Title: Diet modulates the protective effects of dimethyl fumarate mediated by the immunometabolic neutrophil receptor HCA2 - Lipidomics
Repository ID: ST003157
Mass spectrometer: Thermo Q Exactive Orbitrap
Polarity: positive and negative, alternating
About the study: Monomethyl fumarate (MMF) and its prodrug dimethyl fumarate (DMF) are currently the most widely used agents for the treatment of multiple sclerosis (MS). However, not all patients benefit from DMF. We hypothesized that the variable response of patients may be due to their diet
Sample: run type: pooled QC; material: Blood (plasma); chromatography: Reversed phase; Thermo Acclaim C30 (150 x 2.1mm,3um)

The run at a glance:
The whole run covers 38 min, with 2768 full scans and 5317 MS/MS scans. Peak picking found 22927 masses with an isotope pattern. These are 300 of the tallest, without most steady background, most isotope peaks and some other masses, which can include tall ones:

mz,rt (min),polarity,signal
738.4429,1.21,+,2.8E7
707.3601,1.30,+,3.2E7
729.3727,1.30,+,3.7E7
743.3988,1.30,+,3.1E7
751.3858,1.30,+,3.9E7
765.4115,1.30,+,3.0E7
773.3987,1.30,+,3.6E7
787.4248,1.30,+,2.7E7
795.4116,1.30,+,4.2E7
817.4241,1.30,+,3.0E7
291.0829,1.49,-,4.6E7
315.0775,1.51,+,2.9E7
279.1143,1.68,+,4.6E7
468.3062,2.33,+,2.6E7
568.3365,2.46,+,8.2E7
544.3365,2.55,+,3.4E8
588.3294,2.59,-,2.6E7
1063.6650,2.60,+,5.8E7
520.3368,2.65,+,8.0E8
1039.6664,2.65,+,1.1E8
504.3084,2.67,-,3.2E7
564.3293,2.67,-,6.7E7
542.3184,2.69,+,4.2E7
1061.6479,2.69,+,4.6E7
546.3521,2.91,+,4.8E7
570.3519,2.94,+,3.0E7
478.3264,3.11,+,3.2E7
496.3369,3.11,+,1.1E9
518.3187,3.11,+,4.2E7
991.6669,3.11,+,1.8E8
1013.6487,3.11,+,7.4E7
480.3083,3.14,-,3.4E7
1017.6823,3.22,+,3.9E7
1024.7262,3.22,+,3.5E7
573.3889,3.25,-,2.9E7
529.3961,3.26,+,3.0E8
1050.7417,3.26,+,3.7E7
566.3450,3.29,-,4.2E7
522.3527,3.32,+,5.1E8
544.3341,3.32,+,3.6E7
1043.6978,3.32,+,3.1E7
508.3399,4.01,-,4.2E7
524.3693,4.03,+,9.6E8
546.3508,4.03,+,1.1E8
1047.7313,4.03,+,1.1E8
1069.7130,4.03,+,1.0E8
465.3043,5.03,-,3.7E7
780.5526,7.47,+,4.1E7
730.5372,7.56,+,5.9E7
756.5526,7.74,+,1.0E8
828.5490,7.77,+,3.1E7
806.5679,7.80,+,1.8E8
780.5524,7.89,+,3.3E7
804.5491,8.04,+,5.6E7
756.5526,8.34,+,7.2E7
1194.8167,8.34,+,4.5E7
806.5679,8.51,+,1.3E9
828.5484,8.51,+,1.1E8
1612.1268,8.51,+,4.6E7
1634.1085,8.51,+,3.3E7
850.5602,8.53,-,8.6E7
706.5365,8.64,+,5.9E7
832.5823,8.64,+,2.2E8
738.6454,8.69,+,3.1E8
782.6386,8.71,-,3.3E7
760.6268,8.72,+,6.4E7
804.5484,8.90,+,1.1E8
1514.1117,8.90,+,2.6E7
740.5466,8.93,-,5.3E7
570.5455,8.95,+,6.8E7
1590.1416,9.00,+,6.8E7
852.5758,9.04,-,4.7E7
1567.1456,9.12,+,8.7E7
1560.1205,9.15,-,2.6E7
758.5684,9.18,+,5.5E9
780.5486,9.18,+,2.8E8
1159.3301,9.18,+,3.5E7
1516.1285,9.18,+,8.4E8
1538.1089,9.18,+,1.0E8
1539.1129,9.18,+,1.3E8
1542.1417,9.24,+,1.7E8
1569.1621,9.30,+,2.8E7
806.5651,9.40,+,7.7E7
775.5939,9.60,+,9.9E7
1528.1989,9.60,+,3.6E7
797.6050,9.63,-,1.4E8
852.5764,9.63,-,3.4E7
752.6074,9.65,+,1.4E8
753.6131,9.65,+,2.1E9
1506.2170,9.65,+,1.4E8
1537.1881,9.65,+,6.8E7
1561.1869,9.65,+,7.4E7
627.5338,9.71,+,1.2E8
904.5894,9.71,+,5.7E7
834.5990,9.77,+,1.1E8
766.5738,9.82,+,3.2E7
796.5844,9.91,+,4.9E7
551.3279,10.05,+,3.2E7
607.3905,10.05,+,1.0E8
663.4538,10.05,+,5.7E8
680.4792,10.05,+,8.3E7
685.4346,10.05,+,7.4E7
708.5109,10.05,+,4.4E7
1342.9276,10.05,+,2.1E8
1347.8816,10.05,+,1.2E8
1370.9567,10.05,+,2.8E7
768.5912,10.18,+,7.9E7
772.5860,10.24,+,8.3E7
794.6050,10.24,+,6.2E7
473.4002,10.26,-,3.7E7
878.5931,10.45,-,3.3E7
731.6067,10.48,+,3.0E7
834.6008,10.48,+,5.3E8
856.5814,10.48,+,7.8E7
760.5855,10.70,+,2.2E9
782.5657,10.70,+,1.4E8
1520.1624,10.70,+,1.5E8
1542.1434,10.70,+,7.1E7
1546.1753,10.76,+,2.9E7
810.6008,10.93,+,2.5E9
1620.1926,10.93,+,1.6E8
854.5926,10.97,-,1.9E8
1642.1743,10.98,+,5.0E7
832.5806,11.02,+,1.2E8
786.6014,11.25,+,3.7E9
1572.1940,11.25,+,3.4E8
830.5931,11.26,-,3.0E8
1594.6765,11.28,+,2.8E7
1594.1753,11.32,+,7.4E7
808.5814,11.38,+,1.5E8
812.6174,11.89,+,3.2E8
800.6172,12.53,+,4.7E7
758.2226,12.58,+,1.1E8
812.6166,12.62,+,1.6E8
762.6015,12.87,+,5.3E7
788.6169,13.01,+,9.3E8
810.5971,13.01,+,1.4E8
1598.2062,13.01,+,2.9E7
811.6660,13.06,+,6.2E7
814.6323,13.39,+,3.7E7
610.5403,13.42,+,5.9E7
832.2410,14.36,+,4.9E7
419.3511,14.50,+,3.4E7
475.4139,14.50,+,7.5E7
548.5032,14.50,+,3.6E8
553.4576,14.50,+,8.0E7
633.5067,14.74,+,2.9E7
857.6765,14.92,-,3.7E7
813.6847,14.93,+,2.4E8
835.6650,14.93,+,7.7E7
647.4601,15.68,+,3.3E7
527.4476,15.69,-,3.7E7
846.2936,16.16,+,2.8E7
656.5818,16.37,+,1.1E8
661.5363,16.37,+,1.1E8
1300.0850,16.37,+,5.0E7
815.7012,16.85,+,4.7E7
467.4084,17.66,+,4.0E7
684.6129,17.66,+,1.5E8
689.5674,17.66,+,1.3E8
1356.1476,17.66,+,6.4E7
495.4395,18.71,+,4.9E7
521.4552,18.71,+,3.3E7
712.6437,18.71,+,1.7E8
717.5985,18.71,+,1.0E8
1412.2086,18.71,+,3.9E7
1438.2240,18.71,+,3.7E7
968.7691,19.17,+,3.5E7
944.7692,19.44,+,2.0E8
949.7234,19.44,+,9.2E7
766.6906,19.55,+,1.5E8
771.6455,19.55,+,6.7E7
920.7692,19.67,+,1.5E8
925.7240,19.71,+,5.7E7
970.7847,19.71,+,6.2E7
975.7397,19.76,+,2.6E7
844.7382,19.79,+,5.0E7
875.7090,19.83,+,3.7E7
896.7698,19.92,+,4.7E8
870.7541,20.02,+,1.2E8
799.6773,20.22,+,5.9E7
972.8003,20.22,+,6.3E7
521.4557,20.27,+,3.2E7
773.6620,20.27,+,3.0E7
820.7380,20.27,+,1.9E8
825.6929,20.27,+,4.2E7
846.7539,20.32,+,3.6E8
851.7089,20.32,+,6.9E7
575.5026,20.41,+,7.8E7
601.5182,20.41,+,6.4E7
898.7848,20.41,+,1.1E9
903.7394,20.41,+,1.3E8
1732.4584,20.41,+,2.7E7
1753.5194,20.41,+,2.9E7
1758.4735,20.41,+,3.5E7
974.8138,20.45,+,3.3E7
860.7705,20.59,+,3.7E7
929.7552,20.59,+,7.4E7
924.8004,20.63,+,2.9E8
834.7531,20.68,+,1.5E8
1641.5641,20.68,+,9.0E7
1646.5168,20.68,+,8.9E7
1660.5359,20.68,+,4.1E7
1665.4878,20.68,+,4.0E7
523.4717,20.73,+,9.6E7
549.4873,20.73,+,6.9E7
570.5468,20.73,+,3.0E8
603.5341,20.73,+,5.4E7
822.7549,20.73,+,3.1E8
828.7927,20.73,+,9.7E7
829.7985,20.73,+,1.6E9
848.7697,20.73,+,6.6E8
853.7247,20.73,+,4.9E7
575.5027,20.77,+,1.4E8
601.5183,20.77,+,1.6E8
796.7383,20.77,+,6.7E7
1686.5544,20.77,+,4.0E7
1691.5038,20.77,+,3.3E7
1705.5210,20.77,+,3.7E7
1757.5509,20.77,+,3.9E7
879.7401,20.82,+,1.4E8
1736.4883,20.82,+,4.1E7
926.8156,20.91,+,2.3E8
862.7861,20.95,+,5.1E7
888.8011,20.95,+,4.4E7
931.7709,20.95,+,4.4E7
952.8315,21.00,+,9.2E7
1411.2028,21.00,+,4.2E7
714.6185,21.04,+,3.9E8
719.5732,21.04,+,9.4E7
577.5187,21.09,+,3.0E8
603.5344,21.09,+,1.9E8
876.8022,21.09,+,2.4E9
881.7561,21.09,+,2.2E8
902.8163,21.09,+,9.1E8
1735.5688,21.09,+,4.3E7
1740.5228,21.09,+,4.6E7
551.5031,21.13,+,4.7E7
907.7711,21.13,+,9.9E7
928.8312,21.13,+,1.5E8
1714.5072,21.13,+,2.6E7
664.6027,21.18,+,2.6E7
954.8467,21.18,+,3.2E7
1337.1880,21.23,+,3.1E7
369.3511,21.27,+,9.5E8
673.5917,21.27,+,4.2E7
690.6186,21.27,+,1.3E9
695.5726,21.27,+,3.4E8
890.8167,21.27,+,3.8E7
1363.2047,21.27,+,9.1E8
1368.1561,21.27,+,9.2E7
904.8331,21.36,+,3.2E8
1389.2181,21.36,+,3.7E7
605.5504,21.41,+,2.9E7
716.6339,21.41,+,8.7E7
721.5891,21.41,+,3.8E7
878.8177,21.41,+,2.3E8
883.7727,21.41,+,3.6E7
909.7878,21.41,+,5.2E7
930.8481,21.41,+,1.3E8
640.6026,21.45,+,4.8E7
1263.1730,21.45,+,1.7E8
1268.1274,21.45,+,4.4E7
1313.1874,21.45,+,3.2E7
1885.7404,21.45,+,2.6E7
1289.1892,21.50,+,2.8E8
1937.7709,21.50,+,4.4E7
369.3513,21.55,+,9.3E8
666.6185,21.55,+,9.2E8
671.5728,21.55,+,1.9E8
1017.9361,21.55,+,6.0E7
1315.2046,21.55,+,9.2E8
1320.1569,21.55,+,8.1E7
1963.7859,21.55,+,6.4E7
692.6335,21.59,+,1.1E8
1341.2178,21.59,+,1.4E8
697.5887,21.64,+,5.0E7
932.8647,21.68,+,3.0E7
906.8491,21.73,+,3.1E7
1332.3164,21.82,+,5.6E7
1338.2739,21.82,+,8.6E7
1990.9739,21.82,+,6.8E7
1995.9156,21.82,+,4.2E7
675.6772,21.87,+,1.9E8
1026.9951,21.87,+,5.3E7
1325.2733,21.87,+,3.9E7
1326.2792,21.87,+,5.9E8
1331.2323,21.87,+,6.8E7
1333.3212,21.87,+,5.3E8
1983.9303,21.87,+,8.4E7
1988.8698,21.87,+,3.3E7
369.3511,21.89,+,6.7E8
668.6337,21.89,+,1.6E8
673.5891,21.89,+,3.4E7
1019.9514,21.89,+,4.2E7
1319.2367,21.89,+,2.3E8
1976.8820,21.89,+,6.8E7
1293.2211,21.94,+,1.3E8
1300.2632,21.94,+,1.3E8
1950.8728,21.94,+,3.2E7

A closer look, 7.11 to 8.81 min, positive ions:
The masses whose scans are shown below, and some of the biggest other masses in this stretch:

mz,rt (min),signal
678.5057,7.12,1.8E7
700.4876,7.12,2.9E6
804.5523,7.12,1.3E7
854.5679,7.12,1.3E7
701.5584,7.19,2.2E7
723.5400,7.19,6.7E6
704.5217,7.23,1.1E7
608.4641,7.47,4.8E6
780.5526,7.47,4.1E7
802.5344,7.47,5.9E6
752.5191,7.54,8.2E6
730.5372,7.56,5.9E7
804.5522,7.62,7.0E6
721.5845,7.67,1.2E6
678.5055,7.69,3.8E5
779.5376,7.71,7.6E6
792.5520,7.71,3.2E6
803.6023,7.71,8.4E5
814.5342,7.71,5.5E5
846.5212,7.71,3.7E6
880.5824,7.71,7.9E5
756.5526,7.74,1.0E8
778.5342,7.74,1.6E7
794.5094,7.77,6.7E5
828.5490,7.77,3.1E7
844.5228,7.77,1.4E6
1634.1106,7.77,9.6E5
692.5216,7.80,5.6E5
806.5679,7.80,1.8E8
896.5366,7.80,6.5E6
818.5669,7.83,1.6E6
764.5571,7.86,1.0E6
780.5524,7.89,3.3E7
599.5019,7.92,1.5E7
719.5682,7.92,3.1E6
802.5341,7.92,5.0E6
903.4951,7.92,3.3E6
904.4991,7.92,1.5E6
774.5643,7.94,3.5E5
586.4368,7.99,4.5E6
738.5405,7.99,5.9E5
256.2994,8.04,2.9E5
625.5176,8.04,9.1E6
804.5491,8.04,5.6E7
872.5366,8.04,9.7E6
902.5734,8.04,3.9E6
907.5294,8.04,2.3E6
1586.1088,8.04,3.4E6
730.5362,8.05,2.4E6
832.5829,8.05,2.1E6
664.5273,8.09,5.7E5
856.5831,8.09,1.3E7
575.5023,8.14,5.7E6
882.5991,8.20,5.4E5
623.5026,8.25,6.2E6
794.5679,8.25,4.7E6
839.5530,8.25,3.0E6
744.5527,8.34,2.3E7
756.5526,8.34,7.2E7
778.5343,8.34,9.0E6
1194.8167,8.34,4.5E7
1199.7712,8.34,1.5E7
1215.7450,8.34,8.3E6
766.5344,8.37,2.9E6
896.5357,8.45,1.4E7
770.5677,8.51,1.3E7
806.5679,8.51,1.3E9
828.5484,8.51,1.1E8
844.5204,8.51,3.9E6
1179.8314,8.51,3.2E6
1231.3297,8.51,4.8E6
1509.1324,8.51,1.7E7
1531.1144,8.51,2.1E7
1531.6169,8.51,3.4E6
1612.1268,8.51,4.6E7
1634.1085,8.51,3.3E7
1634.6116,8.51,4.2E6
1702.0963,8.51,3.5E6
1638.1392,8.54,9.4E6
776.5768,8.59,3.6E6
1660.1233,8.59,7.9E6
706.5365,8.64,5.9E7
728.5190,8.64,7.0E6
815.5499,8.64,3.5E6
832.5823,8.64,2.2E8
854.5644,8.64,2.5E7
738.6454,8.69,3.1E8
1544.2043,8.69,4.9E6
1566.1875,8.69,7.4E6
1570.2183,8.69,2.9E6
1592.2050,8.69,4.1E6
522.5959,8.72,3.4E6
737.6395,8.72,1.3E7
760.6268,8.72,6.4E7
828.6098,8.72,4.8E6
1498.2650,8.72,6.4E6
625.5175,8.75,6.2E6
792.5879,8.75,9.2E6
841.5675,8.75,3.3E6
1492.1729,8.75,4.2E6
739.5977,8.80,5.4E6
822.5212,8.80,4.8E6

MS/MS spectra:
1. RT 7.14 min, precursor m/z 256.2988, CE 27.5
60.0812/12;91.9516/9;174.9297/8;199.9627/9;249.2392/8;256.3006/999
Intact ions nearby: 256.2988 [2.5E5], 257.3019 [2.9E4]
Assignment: Ion formula probably C17H38N+.

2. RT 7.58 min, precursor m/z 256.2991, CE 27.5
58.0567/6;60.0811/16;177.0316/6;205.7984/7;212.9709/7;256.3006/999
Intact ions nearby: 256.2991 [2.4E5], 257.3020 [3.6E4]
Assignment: Ion formula C17H38N+; adduct and structure open.

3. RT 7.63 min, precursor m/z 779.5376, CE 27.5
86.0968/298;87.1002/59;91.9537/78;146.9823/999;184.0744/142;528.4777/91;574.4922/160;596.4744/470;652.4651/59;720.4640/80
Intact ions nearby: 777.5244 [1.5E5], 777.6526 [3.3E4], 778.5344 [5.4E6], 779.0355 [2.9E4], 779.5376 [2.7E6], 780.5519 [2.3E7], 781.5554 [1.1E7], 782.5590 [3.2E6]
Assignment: Probably PC 34:3, C42H78NO8P, as [M+Na]+. The selected precursor is its M+1 isotope peak.

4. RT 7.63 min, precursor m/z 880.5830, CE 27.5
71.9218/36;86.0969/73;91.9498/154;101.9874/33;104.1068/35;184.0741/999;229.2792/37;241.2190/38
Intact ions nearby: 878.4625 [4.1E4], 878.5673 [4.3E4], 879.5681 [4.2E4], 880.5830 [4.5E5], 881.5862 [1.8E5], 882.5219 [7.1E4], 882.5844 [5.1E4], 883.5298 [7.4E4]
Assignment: Level 3: PC 44:11 | C52H82NO8P | [M+H]+.
Peaks: 184.0741 = C5H15NO4P+; 86.0969 = C5H12N+

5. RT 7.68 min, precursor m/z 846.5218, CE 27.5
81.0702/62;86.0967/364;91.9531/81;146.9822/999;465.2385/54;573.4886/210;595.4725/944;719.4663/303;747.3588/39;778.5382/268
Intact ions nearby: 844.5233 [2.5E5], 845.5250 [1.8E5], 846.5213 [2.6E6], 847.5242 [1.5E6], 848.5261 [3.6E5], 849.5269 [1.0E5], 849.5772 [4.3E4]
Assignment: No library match. Formula: undetermined.

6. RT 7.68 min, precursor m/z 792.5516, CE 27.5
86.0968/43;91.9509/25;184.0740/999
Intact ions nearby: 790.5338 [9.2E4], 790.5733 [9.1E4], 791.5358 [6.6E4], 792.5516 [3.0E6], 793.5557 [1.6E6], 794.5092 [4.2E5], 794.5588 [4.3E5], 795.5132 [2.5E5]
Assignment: Ion formula C45H79NO8P+; adduct and structure open. Class: Glycerophospholipids.
Peaks: 184.0740 = C5H15NO4P+; 86.0968 = C5H12N+

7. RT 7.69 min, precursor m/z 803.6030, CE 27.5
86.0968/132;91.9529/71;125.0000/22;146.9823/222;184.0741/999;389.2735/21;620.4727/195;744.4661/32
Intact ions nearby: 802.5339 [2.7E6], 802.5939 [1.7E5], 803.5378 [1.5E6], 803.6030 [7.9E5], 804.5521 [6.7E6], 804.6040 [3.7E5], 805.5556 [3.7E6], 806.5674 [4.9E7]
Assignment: Tentatively the lipid SM 42:7;O2 (C47H83N2O6P, [M+H]+). The spectrum may be mixed.
Peaks: 620.4727 = C36H65N2O4P+•; 184.0741 = C5H15NO4P+; 86.0968 = C5H12N+

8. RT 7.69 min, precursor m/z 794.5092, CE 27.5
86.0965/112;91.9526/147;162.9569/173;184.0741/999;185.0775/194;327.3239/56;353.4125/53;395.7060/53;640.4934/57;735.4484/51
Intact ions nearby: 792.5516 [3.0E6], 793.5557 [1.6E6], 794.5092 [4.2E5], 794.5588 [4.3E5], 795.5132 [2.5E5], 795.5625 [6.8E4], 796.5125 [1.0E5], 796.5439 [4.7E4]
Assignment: [M+K]+ of C42H78NO8P; a weak lead is PE-NMe(16:0/20:3(8Z,11Z,14Z)), CCCCCC=CCC=CCC=CCCCCCCC(=O)OC(COC(=O)CCCCCCCCCCCCCCC)COP(=O)(O)OCCNC or something close to it. Class: Glycerophospholipids. Another ion of the same compound would help confirm this. The spectrum may be mixed.
Peaks: 162.9569 = C2H5KO4P+; 86.0965 = C5H12N+

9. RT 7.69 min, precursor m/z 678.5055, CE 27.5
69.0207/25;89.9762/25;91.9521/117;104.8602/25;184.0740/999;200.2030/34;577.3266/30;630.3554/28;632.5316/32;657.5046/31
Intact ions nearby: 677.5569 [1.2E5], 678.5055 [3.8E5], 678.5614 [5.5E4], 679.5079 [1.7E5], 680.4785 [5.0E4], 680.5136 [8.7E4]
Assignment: phosphatidylcholine; PC 28:0; C36H72NO8P; [M+H]+.
Peaks: 184.0740 = C5H15NO4P+

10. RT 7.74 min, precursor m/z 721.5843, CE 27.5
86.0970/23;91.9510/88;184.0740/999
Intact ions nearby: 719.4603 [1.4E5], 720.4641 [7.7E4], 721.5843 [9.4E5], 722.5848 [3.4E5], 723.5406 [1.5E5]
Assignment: C39H82N2O7P+; most likely C39H81N2O7P as [M+H]+. No structure assigned.
Peaks: 184.0740 = C5H15NO4P+

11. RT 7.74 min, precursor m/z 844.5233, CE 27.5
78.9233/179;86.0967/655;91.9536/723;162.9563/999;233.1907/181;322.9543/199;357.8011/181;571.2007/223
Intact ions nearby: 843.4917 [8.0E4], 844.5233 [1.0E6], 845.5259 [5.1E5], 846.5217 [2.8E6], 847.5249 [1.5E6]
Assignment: Ion formula probably C46H80KNO8P+. Another ion of the same compound would help confirm this.
Peaks: 233.1907 = C16H25O+; 162.9563 = C2H5KO4P+; 86.0967 = C5H12N+

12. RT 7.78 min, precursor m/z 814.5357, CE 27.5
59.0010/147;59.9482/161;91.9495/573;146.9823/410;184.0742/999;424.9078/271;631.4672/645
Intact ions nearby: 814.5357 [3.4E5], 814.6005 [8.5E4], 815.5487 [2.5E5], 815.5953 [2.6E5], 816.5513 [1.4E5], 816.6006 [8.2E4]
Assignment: Ion formula C45H78NNaO8P+; adduct and structure open. Class: Glycerophospholipids. A better scan would help confirm this.
Peaks: 146.9823 = C2H5NaO4P+

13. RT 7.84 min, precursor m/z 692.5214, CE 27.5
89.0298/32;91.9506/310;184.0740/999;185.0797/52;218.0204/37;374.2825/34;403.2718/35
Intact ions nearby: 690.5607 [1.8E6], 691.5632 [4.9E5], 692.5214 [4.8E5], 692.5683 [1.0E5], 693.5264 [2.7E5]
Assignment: phosphatidylcholine; PC 29:0; C37H74NO8P; [M+H]+.
Peaks: 184.0740 = C5H15NO4P+

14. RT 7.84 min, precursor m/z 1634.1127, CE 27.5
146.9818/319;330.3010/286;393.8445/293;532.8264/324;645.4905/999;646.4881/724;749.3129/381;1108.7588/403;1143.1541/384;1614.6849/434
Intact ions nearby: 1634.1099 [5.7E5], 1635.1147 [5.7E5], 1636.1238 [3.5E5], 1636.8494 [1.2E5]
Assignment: Ion formula C92H160N2NaO16P2+; adduct and structure open. Another ion of the same compound would help confirm this. Some main peaks are unassigned, so the spectrum may be mixed.

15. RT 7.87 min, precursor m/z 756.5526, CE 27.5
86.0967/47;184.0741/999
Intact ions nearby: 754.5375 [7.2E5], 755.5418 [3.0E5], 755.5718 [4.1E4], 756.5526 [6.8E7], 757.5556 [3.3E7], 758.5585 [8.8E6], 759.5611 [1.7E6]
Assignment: Appears at about the same time as scan 8, and the two masses fit one molecule, C42H78NO8P, as [M+K]+ there and [M+H]+ here. The ion is then C42H79NO8P+.
Peaks: 184.0741 = C5H15NO4P+; 86.0967 = C5H12N+

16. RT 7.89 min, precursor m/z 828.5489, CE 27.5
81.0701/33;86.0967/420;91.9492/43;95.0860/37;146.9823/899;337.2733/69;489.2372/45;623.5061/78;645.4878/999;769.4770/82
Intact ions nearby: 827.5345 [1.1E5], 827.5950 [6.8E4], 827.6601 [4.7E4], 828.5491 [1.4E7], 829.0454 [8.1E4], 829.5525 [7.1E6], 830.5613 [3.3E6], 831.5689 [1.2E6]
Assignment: Elutes with scan 11, and the two masses fit one molecule, C46H80NO8P, as [M+K]+ there and [M+Na]+ here. That would make the ion C46H80NNaO8P+.
Peaks: 769.4770 = C43H71NaO8P+ (loss of C3H9N); 146.9823 = C2H5NaO4P+; 86.0967 = C5H12N+

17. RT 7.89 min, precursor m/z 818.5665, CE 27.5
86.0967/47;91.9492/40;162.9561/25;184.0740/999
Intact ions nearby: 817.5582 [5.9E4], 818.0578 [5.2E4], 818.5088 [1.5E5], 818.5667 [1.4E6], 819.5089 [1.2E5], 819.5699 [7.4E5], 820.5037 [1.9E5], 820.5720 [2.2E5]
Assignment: Ion formula C47H81NO8P+; adduct and structure open. Class: Glycerophospholipids.
Peaks: 184.0740 = C5H15NO4P+; 86.0967 = C5H12N+

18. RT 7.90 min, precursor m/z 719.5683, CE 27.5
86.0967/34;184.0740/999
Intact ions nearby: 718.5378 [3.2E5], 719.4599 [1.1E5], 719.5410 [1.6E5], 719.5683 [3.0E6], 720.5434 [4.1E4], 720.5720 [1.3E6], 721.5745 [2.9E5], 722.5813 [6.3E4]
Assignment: C39H80N2O7P+; most likely C39H79N2O7P as [M+H]+. No structure assigned.
Peaks: 184.0740 = C5H15NO4P+

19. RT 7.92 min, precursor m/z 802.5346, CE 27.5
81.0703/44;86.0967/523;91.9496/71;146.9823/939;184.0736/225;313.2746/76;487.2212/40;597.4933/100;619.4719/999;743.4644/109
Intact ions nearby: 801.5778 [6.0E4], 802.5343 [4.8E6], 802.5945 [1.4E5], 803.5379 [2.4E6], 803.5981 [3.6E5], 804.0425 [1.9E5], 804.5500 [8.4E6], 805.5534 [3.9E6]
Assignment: Ion formula C44H78NNaO8P+; adduct and structure open. Class: Glycerophospholipids.
Peaks: 743.4644 = C41H69NaO8P+ (loss of C3H9N); 313.2746 = C19H37O3+; 146.9823 = C2H5NaO4P+; 86.0967 = C5H12N+; 81.0703 = C6H9+

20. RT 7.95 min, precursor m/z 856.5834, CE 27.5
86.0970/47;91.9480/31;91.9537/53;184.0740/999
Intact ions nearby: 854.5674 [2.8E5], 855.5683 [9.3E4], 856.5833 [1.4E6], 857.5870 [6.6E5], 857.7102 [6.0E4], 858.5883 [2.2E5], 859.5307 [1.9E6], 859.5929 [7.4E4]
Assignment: [M+H]+ of PC 42:9, C50H82NO8P (rule-based lipid annotation).
Peaks: 184.0740 = C5H15NO4P+; 86.0970 = C5H12N+

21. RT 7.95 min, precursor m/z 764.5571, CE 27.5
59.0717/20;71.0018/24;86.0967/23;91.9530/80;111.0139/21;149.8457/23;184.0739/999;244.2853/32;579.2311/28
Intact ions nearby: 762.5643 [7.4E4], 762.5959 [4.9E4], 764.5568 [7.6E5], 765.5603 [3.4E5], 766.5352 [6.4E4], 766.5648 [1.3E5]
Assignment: Lipid: PC O-36:6 (C44H78NO7P, [M+H]+).
Peaks: 184.0739 = C5H15NO4P+

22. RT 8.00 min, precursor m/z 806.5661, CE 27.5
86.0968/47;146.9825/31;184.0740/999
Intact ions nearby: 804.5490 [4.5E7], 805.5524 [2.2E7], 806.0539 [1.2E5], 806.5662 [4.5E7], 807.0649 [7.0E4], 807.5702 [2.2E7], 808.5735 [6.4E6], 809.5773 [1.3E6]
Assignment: Comes out with scan 16, and the two masses fit one molecule, C46H80NO8P, as [M+Na]+ there and [M+H]+ here. Lipid PC 38:6 (C46H80NO8P, [M+H]+); chains and positions are not fixed.
Peaks: 184.0740 = C5H15NO4P+; 86.0968 = C5H12N+

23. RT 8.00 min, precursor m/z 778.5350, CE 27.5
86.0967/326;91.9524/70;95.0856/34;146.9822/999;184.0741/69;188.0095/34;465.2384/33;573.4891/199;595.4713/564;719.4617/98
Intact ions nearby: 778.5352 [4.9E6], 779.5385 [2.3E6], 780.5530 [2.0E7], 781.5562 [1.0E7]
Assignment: This mass peaks at the same time as that of scan 8, and together they fit one molecule, C42H78NO8P, as [M+K]+ there and [M+Na]+ here. The ion is then C42H78NNaO8P+.
Peaks: 719.4617 = C39H69NaO8P+ (loss of C3H9N); 146.9822 = C2H5NaO4P+; 86.0967 = C5H12N+

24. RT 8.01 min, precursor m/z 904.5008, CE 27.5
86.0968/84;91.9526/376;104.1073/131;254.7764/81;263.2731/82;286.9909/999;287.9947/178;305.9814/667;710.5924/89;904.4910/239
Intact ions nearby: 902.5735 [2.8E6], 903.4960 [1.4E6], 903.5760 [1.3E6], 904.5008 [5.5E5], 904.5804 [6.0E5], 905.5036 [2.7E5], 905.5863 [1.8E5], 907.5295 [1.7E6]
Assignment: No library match. Formula: undetermined. The spectrum may be mixed.

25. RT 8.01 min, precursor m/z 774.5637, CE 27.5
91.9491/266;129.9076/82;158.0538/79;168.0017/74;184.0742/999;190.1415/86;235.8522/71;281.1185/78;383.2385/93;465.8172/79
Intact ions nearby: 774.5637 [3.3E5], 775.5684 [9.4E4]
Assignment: Probably PC 34:2;O, C42H80NO9P, as [M+H]+.
Peaks: 281.1185 = C18H17O3+; 184.0742 = C5H15NO4P+

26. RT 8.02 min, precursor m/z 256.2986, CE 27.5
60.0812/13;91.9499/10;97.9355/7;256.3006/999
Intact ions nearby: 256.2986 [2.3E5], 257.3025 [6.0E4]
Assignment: Ion formula probably C17H38N+.

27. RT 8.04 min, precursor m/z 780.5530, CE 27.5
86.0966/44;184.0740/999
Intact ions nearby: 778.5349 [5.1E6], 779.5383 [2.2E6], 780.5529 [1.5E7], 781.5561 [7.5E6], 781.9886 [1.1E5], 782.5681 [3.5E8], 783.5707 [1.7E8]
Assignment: phosphatidylcholine; PC 36:5; C44H78NO8P; [M+H]+.
Peaks: 184.0740 = C5H15NO4P+; 86.0966 = C5H12N+

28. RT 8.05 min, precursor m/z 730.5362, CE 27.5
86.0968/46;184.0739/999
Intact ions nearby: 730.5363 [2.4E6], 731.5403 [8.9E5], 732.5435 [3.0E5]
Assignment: Lipid: PC 32:2 (C40H76NO8P, [M+H]+).
Peaks: 184.0739 = C5H15NO4P+; 86.0968 = C5H12N+

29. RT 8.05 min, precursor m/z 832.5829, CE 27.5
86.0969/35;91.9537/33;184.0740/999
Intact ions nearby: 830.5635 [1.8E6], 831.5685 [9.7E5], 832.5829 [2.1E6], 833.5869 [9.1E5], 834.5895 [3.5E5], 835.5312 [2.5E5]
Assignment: [M+H]+ of PC 40:7, C48H82NO8P (rule-based lipid annotation).
Peaks: 184.0740 = C5H15NO4P+

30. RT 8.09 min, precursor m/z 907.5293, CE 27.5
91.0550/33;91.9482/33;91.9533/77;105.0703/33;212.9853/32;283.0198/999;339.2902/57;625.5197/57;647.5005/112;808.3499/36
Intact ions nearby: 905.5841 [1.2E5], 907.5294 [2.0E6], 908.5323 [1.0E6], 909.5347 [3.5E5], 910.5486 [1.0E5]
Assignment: C47H81NaO13P+; most likely C47H81O13P as [M+Na]+. No structure assigned.
Peaks: 283.0198 = C6H13NaO9P+

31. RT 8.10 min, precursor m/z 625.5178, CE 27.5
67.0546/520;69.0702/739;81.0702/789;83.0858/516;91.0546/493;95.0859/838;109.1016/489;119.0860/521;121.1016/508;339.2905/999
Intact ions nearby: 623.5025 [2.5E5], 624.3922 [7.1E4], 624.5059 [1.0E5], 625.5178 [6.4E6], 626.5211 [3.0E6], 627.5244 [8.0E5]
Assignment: C41H69O4+; most likely C41H70O5 as [M+H-H2O]+. No structure assigned. Class: Glycerolipids.
Peaks: 339.2905 = C21H39O3+; 121.1016 = C9H13+; 119.0860 = C9H11+; 109.1016 = C8H13+; 95.0859 = C7H11+; 91.0546 = C7H7+; 83.0858 = C6H11+; 81.0702 = C6H9+; 69.0702 = C5H9+; 67.0546 = C5H7+

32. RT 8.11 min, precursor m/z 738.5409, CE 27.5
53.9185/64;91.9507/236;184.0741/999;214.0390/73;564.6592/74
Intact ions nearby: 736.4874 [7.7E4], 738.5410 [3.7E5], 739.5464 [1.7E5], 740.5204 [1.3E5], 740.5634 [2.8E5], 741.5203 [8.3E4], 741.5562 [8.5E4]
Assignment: [M+H]+ of PC O-34:5, C42H76NO7P (rule-based lipid annotation). Only the total of carbons and double bonds is known.
Peaks: 184.0741 = C5H15NO4P+

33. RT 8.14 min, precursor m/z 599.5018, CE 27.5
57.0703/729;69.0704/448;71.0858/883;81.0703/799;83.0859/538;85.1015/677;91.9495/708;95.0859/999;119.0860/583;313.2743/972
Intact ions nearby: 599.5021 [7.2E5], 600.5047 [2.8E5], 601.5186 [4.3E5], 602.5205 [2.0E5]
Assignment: Ion formula probably C39H67O4+.
Peaks: 313.2743 = C19H37O3+; 119.0860 = C9H11+; 95.0859 = C7H11+; 85.1015 = C6H13+; 83.0859 = C6H11+; 81.0703 = C6H9+; 71.0858 = C5H11+; 69.0704 = C5H9+; 57.0703 = C4H9+

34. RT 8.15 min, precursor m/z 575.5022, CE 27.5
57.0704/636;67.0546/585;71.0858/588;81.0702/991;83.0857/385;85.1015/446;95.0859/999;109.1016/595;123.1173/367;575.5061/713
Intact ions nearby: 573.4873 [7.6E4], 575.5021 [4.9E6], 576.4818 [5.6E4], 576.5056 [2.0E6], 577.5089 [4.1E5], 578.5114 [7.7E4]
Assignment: C37H67O4+; most likely C37H68O5 as [M+H-H2O]+. No structure assigned. Class: Glycerolipids.
Peaks: 575.5061 = precursor; 123.1173 = C9H15+; 109.1016 = C8H13+; 95.0859 = C7H11+; 85.1015 = C6H13+; 83.0857 = C6H11+; 81.0702 = C6H9+; 71.0858 = C5H11+; 67.0546 = C5H7+; 57.0704 = C4H9+

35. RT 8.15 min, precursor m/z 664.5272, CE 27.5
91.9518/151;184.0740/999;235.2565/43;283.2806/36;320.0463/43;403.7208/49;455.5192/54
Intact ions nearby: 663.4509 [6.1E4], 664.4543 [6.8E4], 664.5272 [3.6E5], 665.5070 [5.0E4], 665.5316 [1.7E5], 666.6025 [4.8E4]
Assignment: ether phosphatidylcholine; PC O-28:0; C36H74NO7P; [M+H]+.
Peaks: 184.0740 = C5H15NO4P+

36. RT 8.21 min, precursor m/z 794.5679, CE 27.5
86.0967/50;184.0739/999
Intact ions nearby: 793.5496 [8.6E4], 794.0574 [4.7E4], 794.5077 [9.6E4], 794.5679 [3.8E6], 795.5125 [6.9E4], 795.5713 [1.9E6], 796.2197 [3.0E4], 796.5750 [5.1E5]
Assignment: Ion formula C45H81NO8P+; adduct and structure open. Class: Glycerophospholipids.
Peaks: 184.0739 = C5H15NO4P+; 86.0967 = C5H12N+

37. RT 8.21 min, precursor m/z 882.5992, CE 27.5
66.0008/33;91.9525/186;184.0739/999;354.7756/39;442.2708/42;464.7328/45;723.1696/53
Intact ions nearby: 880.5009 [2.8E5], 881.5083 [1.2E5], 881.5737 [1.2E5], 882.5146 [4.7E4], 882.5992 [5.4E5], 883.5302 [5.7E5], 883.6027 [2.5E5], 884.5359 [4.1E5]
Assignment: phosphatidylcholine; PC 44:10; C52H84NO8P; [M+H]+.
Peaks: 184.0739 = C5H15NO4P+

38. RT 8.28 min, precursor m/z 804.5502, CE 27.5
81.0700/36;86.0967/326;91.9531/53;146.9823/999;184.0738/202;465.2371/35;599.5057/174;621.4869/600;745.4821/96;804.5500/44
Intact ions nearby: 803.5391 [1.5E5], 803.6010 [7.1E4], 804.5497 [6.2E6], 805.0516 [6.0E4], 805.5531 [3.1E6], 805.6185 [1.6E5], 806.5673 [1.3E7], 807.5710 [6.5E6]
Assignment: Ion formula C44H80NNaO8P+; adduct and structure open. Class: Glycerophospholipids.
Peaks: 804.5500 = precursor; 745.4821 = C41H71NaO8P+ (loss of C3H9N); 146.9823 = C2H5NaO4P+; 86.0967 = C5H12N+

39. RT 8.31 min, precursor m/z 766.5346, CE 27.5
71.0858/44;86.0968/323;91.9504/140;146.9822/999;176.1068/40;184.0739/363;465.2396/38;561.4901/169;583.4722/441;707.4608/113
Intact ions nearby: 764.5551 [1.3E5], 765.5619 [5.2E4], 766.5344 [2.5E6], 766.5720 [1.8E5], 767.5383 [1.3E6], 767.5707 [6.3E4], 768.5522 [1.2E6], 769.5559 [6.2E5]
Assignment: Ion formula probably C41H78NNaO8P+.
Peaks: 707.4608 = C38H69NaO8P+ (loss of C3H9N); 146.9822 = C2H5NaO4P+; 86.0968 = C5H12N+; 71.0858 = C5H11+

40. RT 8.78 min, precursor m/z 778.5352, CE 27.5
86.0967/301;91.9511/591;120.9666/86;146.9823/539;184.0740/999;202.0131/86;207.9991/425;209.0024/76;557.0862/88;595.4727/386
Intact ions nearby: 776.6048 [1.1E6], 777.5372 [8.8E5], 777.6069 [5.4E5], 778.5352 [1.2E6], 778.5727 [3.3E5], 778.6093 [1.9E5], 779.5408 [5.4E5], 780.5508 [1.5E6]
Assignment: C44H77NO8P+; most likely C44H78NO9P as [M+H-H2O]+. No structure assigned. Class: Glycerophospholipids.
Peaks: 184.0740 = C5H15NO4P+; 86.0967 = C5H12N+

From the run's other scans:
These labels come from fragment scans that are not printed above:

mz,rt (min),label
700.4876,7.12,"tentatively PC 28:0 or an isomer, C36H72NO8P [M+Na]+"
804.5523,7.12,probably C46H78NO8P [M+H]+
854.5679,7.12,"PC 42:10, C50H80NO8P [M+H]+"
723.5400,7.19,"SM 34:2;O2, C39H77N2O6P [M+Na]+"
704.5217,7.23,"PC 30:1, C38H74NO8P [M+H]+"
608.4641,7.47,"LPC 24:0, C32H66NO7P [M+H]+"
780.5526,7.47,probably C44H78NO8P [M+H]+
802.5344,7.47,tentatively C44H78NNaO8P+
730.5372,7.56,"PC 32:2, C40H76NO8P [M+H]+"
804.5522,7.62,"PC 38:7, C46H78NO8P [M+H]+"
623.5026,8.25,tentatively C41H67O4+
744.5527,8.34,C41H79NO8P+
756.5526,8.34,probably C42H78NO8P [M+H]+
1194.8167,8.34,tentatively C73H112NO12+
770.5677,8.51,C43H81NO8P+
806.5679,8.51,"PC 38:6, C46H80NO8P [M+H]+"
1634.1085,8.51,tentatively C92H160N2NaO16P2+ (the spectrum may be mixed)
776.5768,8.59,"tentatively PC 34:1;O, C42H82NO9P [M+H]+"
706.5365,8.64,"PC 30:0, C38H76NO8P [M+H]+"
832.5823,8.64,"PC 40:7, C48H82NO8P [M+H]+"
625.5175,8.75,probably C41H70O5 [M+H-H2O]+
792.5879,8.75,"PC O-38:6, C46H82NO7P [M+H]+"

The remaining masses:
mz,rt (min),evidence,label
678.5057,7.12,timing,probably [M+H]+ of the molecule that gives 700.4876 (tentatively PC 28:0 or an isomer)
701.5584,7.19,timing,probably [M+H]+ of the molecule that gives 723.5400 (SM 34:2;O2)
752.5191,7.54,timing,probably [M+Na]+ of the molecule that gives 730.5372 (PC 32:2)
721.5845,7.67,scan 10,probably C39H81N2O7P [M+H]+
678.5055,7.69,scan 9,"PC 28:0, C36H72NO8P [M+H]+"
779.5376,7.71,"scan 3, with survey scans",probably an isotope peak of 778.5342
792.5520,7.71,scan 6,C45H79NO8P+
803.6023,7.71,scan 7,"tentatively SM 42:7;O2, C47H83N2O6P [M+H]+ (the spectrum may be mixed)"
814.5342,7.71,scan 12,probably C45H78NNaO8P+
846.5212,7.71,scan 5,not assigned
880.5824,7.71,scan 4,"PC 44:11, C52H82NO8P [M+H]+"
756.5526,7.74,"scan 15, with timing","probably [M+H]+ of the molecule that gives 794.5094 (tentatively PE-NMe(16:0/20:3(8Z,11Z,14Z)) or an isomer)"
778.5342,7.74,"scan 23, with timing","probably [M+Na]+ of the molecule that gives 794.5094 (tentatively PE-NMe(16:0/20:3(8Z,11Z,14Z)) or an isomer)"
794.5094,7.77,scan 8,"tentatively PE-NMe(16:0/20:3(8Z,11Z,14Z)) or an isomer, C42H78NO8P [M+K]+ (the spectrum may be mixed)"
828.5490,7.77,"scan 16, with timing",probably [M+Na]+ of the molecule that gives 806.5679 (PC 38:6)
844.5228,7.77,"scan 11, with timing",probably [M+K]+ of the molecule that gives 806.5679 (PC 38:6)
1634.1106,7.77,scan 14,probably C92H160N2NaO16P2+ (the spectrum may be mixed)
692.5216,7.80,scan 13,"PC 29:0, C37H74NO8P [M+H]+"
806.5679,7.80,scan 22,"PC 38:6, C46H80NO8P [M+H]+"
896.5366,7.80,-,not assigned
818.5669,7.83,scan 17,C47H81NO8P+
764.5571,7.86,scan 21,"PC O-36:6, C44H78NO7P [M+H]+"
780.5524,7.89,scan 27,"PC 36:5, C44H78NO8P [M+H]+"
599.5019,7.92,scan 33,tentatively C39H67O4+
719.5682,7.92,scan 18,probably C39H79N2O7P [M+H]+
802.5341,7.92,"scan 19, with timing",probably [M+Na]+ of the molecule that gives 780.5524 (PC 36:5)
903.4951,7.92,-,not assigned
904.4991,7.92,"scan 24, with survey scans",probably an isotope peak of 903.4951
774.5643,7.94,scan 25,"likely PC 34:2;O, C42H80NO9P [M+H]+"
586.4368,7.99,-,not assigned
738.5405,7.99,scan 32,"PC O-34:5, C42H76NO7P [M+H]+"
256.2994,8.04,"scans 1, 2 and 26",tentatively C17H38N+
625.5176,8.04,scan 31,probably C41H70O5 [M+H-H2O]+
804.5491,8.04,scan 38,C44H80NNaO8P+
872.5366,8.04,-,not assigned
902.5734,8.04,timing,probably [M+NH4]+ of the molecule that gives 907.5294 (C47H81O13P)
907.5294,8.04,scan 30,probably C47H81O13P [M+Na]+
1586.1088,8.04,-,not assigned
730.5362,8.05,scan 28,"PC 32:2, C40H76NO8P [M+H]+"
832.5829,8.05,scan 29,"PC 40:7, C48H82NO8P [M+H]+"
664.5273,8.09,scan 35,"PC O-28:0, C36H74NO7P [M+H]+"
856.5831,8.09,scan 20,"PC 42:9, C50H82NO8P [M+H]+"
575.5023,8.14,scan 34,probably C37H68O5 [M+H-H2O]+
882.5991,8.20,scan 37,"PC 44:10, C52H84NO8P [M+H]+"
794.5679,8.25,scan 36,C45H81NO8P+
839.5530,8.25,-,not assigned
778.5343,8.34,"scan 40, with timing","probably C44H78NO9P [M+H-H2O]+, though it may just be [M+Na]+ of the molecule that gives 756.5526 (C42H78NO8P)"
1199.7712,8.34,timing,probably [M+Na]+ of the molecule that gives 1194.8167 (tentatively C73H108O12)
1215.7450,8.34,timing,probably [M+K]+ of the molecule that gives 1194.8167 (tentatively C73H108O12)
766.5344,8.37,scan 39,tentatively C41H78NNaO8P+
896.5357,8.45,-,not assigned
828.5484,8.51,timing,probably [M+Na]+ of the molecule that gives 806.5679 (PC 38:6)
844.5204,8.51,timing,probably [M+K]+ of the molecule that gives 806.5679 (PC 38:6)
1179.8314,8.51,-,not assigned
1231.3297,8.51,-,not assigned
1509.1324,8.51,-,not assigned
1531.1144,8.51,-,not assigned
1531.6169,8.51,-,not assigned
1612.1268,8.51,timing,probably [2M+H]+ of the molecule that gives 806.5679 (PC 38:6)
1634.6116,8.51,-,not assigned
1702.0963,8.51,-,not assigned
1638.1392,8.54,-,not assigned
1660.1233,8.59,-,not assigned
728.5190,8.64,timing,probably [M+Na]+ of the molecule that gives 706.5365 (PC 30:0)
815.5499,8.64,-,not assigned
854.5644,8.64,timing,probably [M+Na]+ of the molecule that gives 832.5823 (PC 40:7)
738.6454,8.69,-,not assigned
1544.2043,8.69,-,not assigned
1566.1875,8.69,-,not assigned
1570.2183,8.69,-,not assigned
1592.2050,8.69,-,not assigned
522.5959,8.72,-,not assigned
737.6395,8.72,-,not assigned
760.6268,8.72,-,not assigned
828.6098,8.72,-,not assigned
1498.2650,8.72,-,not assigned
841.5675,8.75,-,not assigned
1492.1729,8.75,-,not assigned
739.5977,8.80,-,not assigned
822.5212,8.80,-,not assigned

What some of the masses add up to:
- At 7.12 min, 2 masses probably come from one molecule, tentatively PC 28:0 or an isomer (C36H72NO8P): 700.4876 [M+Na]+ and 678.5057 [M+H]+.
- At 7.19 min, 2 masses probably come from one molecule, SM 34:2;O2 (C39H77N2O6P): 723.5400 [M+Na]+ and 701.5584 [M+H]+.
- At 7.56 min, 2 masses probably come from one molecule, PC 32:2 (C40H76NO8P): 730.5372 [M+H]+ and 752.5191 [M+Na]+.
- At 7.77 min, 3 masses probably come from one molecule, tentatively PE-NMe(16:0/20:3(8Z,11Z,14Z)) or an isomer (C42H78NO8P): 794.5094 [M+K]+, 756.5526 [M+H]+ and 778.5342 [M+Na]+.
- At 7.80 min, 3 masses probably come from one molecule, PC 38:6 (C46H80NO8P): 806.5679 [M+H]+, 828.5490 [M+Na]+ and 844.5228 [M+K]+.
- At 7.89 min, 2 masses probably come from one molecule, PC 36:5 (C44H78NO8P): 780.5524 [M+H]+ and 802.5341 [M+Na]+.
- At 8.04 min, 2 masses probably come from one molecule, C47H81O13P: 907.5294 [M+Na]+ and 902.5734 [M+NH4]+.
- At 8.34 min, 3 masses probably come from one molecule, C73H108O12: 1194.8167 [M+NH4]+, 1199.7712 [M+Na]+ and 1215.7450 [M+K]+.
- At 8.51 min, 4 masses probably come from one molecule, PC 38:6 (C46H80NO8P): 806.5679 [M+H]+, 828.5484 [M+Na]+, 844.5204 [M+K]+ and 1612.1268 [2M+H]+.
- At 8.64 min, 2 masses probably come from one molecule, PC 40:7 (C48H82NO8P): 832.5823 [M+H]+ and 854.5644 [M+Na]+.
- At 8.64 min, 2 masses probably come from one molecule, PC 30:0 (C38H76NO8P): 706.5365 [M+H]+ and 728.5190 [M+Na]+.